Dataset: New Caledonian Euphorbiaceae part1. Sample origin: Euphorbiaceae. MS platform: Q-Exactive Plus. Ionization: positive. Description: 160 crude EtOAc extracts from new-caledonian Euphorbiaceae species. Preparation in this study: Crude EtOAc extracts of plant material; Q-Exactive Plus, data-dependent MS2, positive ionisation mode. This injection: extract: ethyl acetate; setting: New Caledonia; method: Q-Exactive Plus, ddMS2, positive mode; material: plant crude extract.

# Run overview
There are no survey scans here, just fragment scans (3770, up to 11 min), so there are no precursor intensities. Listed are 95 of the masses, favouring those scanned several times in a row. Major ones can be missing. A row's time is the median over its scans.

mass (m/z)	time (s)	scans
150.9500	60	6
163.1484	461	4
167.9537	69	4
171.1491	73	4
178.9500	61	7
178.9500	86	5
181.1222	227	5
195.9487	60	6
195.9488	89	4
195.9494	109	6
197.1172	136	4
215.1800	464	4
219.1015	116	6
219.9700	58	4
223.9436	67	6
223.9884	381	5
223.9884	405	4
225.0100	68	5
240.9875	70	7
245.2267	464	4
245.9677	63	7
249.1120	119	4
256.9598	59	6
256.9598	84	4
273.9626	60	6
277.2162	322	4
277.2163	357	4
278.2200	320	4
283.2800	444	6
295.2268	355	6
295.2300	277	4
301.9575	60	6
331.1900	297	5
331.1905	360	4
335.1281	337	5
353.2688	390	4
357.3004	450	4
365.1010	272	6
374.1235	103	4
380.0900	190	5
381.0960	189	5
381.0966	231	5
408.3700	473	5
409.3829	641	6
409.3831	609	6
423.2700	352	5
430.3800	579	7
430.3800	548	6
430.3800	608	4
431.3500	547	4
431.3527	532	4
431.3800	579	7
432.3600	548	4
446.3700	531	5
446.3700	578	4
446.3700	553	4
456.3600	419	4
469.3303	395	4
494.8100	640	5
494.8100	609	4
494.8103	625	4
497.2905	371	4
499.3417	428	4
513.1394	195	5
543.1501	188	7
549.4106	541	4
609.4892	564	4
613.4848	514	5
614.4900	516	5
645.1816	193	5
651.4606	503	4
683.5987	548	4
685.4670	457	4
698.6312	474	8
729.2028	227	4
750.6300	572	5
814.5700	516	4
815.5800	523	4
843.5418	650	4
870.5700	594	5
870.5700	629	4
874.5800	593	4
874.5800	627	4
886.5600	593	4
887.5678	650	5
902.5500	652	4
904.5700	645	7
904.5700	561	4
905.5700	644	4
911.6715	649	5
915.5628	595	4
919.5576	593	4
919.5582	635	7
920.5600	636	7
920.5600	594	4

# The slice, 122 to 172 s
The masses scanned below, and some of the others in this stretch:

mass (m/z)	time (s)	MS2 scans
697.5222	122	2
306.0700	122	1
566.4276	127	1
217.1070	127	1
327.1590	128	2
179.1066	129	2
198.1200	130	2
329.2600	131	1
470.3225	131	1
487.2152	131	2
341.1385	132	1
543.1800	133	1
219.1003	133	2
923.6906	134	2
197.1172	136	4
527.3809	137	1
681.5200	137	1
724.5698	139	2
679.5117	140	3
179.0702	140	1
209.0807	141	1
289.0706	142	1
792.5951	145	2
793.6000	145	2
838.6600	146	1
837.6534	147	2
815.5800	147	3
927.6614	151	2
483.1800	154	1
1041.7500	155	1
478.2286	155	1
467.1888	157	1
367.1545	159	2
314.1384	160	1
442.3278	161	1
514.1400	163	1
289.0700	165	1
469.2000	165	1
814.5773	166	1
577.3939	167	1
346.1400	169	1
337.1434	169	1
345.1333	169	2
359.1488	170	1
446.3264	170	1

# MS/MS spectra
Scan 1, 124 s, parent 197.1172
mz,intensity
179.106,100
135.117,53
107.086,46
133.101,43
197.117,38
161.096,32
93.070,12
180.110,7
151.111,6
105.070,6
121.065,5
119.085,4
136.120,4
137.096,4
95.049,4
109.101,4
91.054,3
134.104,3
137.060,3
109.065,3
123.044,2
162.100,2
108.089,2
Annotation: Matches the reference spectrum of Loliolide. Formula C11H16O3, ion [M+H]+, structure CC1(C)CC(O)CC2(C)OC(=O)C=C12.
Assigned peaks:
  197.117 precursor
  179.106 C11H15O2+ loss of H2O
  161.096 C11H13O+ loss of 2 H2O
  151.111 C10H15O+ loss of CH2O2
  137.096 C9H13O+ loss of C2H4O2
  137.060 C8H9O2+ loss of C3H8O
  135.117 C10H15+ loss of CH2O3
  123.044 C7H7O2+ loss of C4H10O
  121.065 C8H9O+ loss of C3H8O2
  119.085 C9H11+ loss of C2H6O3
  109.101 C8H13+ loss of C3H4O3
  109.065 C7H9O+ loss of C4H8O2
  107.086 C8H11+ loss of C3H6O3
  105.070 C8H9+ loss of C3H8O3
  95.049 C6H7O+
  93.070 C7H9+
  91.054 C7H7+

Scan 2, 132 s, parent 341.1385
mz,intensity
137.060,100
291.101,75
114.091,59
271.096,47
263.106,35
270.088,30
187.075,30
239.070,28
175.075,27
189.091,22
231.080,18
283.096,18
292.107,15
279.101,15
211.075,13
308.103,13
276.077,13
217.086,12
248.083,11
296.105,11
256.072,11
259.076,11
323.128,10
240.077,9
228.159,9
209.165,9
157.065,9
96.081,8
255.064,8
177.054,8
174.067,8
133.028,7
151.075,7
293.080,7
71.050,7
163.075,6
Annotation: Small ions: 114.091 C6H12NO+, 96.081 C6H10N+, 71.050 C4H7O+. No formula scored well. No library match.

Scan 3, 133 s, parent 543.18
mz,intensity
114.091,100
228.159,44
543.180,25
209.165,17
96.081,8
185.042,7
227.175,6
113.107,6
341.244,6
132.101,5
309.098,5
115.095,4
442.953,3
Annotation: Small ions: 114.091 C6H12NO+, 113.107 C6H13N2+, 96.081 C6H10N+. No formula scored well. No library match.

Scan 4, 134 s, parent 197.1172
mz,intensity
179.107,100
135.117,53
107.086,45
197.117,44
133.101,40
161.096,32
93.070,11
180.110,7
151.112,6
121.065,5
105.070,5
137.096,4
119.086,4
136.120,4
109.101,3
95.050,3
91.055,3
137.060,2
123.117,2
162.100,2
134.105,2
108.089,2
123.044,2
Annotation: [M+H]+ of Loliolide (C11H16O3); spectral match. CC1(C)CC(O)CC2(C)OC(=O)C=C12.
Assigned peaks:
  197.117 precursor
  179.107 C11H15O2+ loss of H2O
  161.096 C11H13O+ loss of 2 H2O
  151.112 C10H15O+ loss of CH2O2
  137.096 C9H13O+ loss of C2H4O2
  137.060 C8H9O2+ loss of C3H8O
  135.117 C10H15+ loss of CH2O3
  123.117 C9H15+ loss of C2H2O3
  123.044 C7H7O2+ loss of C4H10O
  121.065 C8H9O+ loss of C3H8O2
  119.086 C9H11+ loss of C2H6O3
  109.101 C8H13+ loss of C3H4O3
  107.086 C8H11+ loss of C3H6O3
  105.070 C8H9+ loss of C3H8O3
  95.050 C6H7O+
  93.070 C7H9+
  91.055 C7H7+

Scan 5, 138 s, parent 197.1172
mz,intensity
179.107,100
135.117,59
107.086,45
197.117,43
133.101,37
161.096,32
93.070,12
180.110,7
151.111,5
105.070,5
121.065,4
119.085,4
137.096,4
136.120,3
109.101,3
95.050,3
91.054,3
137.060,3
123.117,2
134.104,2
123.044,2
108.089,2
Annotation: [M+H]+ of Loliolide (C11H16O3); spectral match. CC1(C)CC(O)CC2(C)OC(=O)C=C12. Compound class: Benzofurans.
Assigned peaks:
  197.117 precursor
  179.107 C11H15O2+ loss of H2O
  161.096 C11H13O+ loss of 2 H2O
  151.111 C10H15O+ loss of CH2O2
  137.096 C9H13O+ loss of C2H4O2
  137.060 C8H9O2+ loss of C3H8O
  135.117 C10H15+ loss of CH2O3
  123.117 C9H15+ loss of C2H2O3
  123.044 C7H7O2+ loss of C4H10O
  121.065 C8H9O+ loss of C3H8O2
  119.085 C9H11+ loss of C2H6O3
  109.101 C8H13+ loss of C3H4O3
  107.086 C8H11+ loss of C3H6O3
  105.070 C8H9+ loss of C3H8O3
  95.050 C6H7O+
  93.070 C7H9+
  91.054 C7H7+

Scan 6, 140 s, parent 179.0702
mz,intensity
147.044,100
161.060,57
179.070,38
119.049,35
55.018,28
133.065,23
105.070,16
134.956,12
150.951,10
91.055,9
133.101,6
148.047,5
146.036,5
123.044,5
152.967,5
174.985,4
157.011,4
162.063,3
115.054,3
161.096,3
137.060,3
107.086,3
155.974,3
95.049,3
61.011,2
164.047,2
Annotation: Coniferyl aldehyde, C10H10O3, [M+H]+, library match (level 2). SMILES COc1cc(C=CC=O)ccc1O.
Assigned peaks:
  179.070 precursor
  161.060 C10H9O2+ loss of H2O
  147.044 C9H7O2+ coumaroyl acylium
  137.060 C8H9O2+ loss of C2H2O
  133.065 C9H9O+ loss of CH2O2
  123.044 C7H7O2+ (piece *c1ccc(O)c(OC)c1)
  119.049 C8H7O+ loss of C2H4O2
  115.054 C9H7+ loss of CH2O2 + H2O
  105.070 C8H9+ loss of C2H2O3
  95.049 C6H7O+ loss of C4H4O2
  91.055 C7H7+ benzyl/tropylium
  55.018 C3H3O+

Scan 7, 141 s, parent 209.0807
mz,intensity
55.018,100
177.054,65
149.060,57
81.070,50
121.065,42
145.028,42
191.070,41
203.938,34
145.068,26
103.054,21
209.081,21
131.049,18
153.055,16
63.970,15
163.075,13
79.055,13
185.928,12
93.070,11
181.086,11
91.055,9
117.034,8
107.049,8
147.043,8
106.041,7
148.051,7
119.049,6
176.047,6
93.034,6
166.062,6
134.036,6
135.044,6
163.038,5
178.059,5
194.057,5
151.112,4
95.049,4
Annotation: Level 3: C11H12O4 | [M+H]+ | Sinapaldehyde or isomer | COc1cc(C=CC=O)cc(OC)c1O.
Assigned peaks:
  209.081 precursor
  191.070 C11H11O3+ loss of H2O
  177.054 C10H9O3+ loss of CH4O
  153.055 C8H9O3+ loss of C3H4O
  149.060 C9H9O2+ loss of C2H4O2
  147.043 C9H7O2+ loss of C2H6O2
  145.028 C9H5O2+
  131.049 C9H7O+ loss of C2H6O3
  121.065 C8H9O+ loss of C3H4O3
  119.049 C8H7O+ loss of C3H6O3
  117.034 C8H5O+ loss of C3H8O3
  107.049 C7H7O+
  103.054 C8H7+
  93.070 C7H9+
  91.055 C7H7+
  55.018 C3H3O+

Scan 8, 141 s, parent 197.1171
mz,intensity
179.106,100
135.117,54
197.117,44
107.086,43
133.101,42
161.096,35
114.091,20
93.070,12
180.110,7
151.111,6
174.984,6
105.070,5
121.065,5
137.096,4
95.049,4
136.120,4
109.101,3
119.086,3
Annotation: [M+H]+, C11H16O3, CC1(C)CC(O)CC2(C)OC(=O)C=C12, Loliolide [level 2].
Assigned peaks:
  197.117 precursor
  179.106 C11H15O2+ loss of H2O
  161.096 C11H13O+ loss of 2 H2O
  151.111 C10H15O+ loss of CH2O2
  137.096 C9H13O+ loss of C2H4O2
  135.117 C10H15+ loss of CH2O3
  121.065 C8H9O+ loss of C3H8O2
  119.086 C9H11+ loss of C2H6O3
  109.101 C8H13+ loss of C3H4O3
  107.086 C8H11+ loss of C3H6O3
  105.070 C8H9+ loss of C3H8O3
  95.049 C6H7O+
  93.070 C7H9+

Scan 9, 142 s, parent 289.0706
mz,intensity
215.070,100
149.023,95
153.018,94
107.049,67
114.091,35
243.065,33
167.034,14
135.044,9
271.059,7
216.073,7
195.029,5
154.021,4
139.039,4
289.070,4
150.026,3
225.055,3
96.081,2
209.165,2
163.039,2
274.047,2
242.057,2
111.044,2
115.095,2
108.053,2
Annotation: Putatively Dihydrokaempferol (C15H12O6, [M+H]+): O=C1c2c(O)cc(O)cc2OC(c2ccc(O)cc2)C1O. (Phenylpropanoids and polyketides > Flavonoids).
Assigned peaks:
  289.070 precursor
  243.065 C14H11O4+ loss of CH2O2
  225.055 C14H9O3+ loss of CH2O2 + H2O
  215.070 C13H11O3+ loss of C2H2O3
  195.029 C9H7O5+ (piece *C1Oc2cc(O)cc(O)c2C(=O)C1O)
  167.034 C8H7O4+
  163.039 C9H7O3+
  153.018 C7H5O4+
  149.023 C8H5O3+
  139.039 C7H7O3+
  135.044 C8H7O2+
  111.044 C6H7O2+
  107.049 C7H7O+

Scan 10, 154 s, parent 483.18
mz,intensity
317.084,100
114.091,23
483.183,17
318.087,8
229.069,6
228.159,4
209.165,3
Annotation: Small ions: 114.091 C6H12NO+. No formula scored well. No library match.

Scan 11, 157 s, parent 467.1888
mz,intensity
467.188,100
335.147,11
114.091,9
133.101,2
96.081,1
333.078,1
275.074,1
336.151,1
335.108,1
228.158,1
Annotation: Small ions: 114.091 C6H12NO+, 96.081 C6H10N+. No formula scored well. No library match.

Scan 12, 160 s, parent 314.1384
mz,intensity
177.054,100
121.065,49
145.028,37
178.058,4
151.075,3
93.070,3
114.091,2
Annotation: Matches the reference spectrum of feruloyltyramine. Formula C18H19NO4, ion [M+H]+, structure COc1cc(C=CC(O)=NCCc2ccc(O)cc2)ccc1O. Belongs to Benzenoids > Phenols.
Assigned peaks:
  177.054 C10H9O3+
  145.028 C9H5O2+
  121.065 C8H9O+ (piece *CCc1ccc(O)cc1)
  93.070 C7H9+

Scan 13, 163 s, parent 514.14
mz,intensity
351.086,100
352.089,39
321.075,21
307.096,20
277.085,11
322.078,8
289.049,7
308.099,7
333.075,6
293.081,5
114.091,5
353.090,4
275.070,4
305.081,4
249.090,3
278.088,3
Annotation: C26H25O11+; most likely C26H24O11 as [M+H]+. No structure assigned. What was isolated is the M+1 isotope of that ion.

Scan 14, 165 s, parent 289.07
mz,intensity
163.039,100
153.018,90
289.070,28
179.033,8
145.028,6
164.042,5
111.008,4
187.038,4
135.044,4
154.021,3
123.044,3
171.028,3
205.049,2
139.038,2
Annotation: [M+H]+, C15H12O6, O=C(C=Cc1ccc(O)c(O)c1)c1c(O)cc(O)cc1O, 3-(3,4-Dihydroxyphenyl)-1-(2,4,6-trihydroxyphenyl)prop-2-en-1-one [level 2] Alternative with the same formula: O=C1c2cc(O)cc(O)c2OCC1c1ccc(O)c(O)c1. Compound class: Phenylpropanoids and polyketides / Linear 1,3-diarylpropanoids.
Assigned peaks:
  289.070 precursor
  205.049 C11H9O4+ loss of C4H4O2
  187.038 C11H7O3+
  179.033 C9H7O4+
  171.028 C7H7O5+
  163.039 C9H7O3+
  153.018 C7H5O4+
  145.028 C9H5O2+
  139.038 C7H7O3+
  135.044 C8H7O2+
  123.044 C7H7O2+
  111.008 C5H3O3+

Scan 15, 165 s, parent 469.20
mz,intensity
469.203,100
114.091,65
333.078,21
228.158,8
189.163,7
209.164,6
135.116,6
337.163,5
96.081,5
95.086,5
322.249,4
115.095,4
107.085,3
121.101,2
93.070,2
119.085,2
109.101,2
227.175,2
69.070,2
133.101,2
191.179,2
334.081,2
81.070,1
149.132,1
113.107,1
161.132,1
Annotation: Small ions: 135.116 C10H15+, 114.091 C6H12NO+, 96.081 C6H10N+, 95.086 C7H11+. No formula scored well. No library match.

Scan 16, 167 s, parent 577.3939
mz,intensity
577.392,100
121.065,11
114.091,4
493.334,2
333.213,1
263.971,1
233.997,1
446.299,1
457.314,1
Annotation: Small ions: 121.065 C8H9O+, 114.091 C6H12NO+. No formula scored well. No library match.

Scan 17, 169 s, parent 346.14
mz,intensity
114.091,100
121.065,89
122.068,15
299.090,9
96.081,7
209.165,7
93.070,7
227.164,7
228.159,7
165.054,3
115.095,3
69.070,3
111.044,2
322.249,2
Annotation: Small ions: 121.065 C8H9O+, 114.091 C6H12NO+, 96.081 C6H10N+, 93.070 C7H9+. No formula scored well. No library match.

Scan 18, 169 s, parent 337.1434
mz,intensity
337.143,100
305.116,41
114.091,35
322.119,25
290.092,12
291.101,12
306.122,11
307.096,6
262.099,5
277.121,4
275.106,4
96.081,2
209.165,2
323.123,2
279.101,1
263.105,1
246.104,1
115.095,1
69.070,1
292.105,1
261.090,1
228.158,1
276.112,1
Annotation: Small ions: 114.091 C6H12NO+, 96.081 C6H10N+. No formula scored well. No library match.

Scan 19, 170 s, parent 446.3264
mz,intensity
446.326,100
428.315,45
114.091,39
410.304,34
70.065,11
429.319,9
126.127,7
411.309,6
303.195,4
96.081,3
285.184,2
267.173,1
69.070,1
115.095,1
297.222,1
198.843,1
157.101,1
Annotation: Small ions: 126.127 C8H16N+, 114.091 C6H12NO+, 96.081 C6H10N+, 70.065 C4H8N+. Commonly read as 70.065 (proline immonium), though other structures fit. No formula scored well. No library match.

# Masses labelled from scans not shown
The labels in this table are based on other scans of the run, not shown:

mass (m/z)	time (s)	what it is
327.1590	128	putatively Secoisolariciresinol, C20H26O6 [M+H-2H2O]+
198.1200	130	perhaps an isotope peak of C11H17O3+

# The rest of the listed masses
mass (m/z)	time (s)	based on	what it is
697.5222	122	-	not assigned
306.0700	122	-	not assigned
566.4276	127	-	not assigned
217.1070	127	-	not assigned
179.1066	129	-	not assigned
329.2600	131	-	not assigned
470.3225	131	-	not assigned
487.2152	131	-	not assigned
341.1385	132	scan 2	not assigned
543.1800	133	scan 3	not assigned
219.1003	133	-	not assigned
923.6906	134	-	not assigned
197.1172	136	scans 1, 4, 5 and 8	putatively Loliolide, C11H16O3 [M+H]+
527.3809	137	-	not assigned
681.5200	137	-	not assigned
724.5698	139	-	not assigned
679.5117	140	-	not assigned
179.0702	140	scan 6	putatively Coniferyl aldehyde, C10H10O3 [M+H]+
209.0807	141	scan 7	tentatively Sinapaldehyde or an isomer, C11H12O4 [M+H]+
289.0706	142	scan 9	putatively Dihydrokaempferol, C15H12O6 [M+H]+
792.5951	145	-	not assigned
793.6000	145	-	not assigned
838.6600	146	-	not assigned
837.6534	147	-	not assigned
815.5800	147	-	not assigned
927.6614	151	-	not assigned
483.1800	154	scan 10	not assigned
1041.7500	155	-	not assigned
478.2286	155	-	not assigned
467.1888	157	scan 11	not assigned
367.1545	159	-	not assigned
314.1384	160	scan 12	putatively feruloyltyramine, C18H19NO4 [M+H]+
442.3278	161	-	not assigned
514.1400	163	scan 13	perhaps an isotope peak of C26H25O11+
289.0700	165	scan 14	putatively 3-(3,4-Dihydroxyphenyl)-1-(2,4,6-trihydroxyphenyl)prop-2-en-1-one or an isomer, C15H12O6 [M+H]+
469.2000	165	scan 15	not assigned
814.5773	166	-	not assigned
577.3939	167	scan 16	not assigned
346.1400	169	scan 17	not assigned
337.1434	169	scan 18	not assigned
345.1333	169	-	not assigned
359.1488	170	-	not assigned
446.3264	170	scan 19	not assigned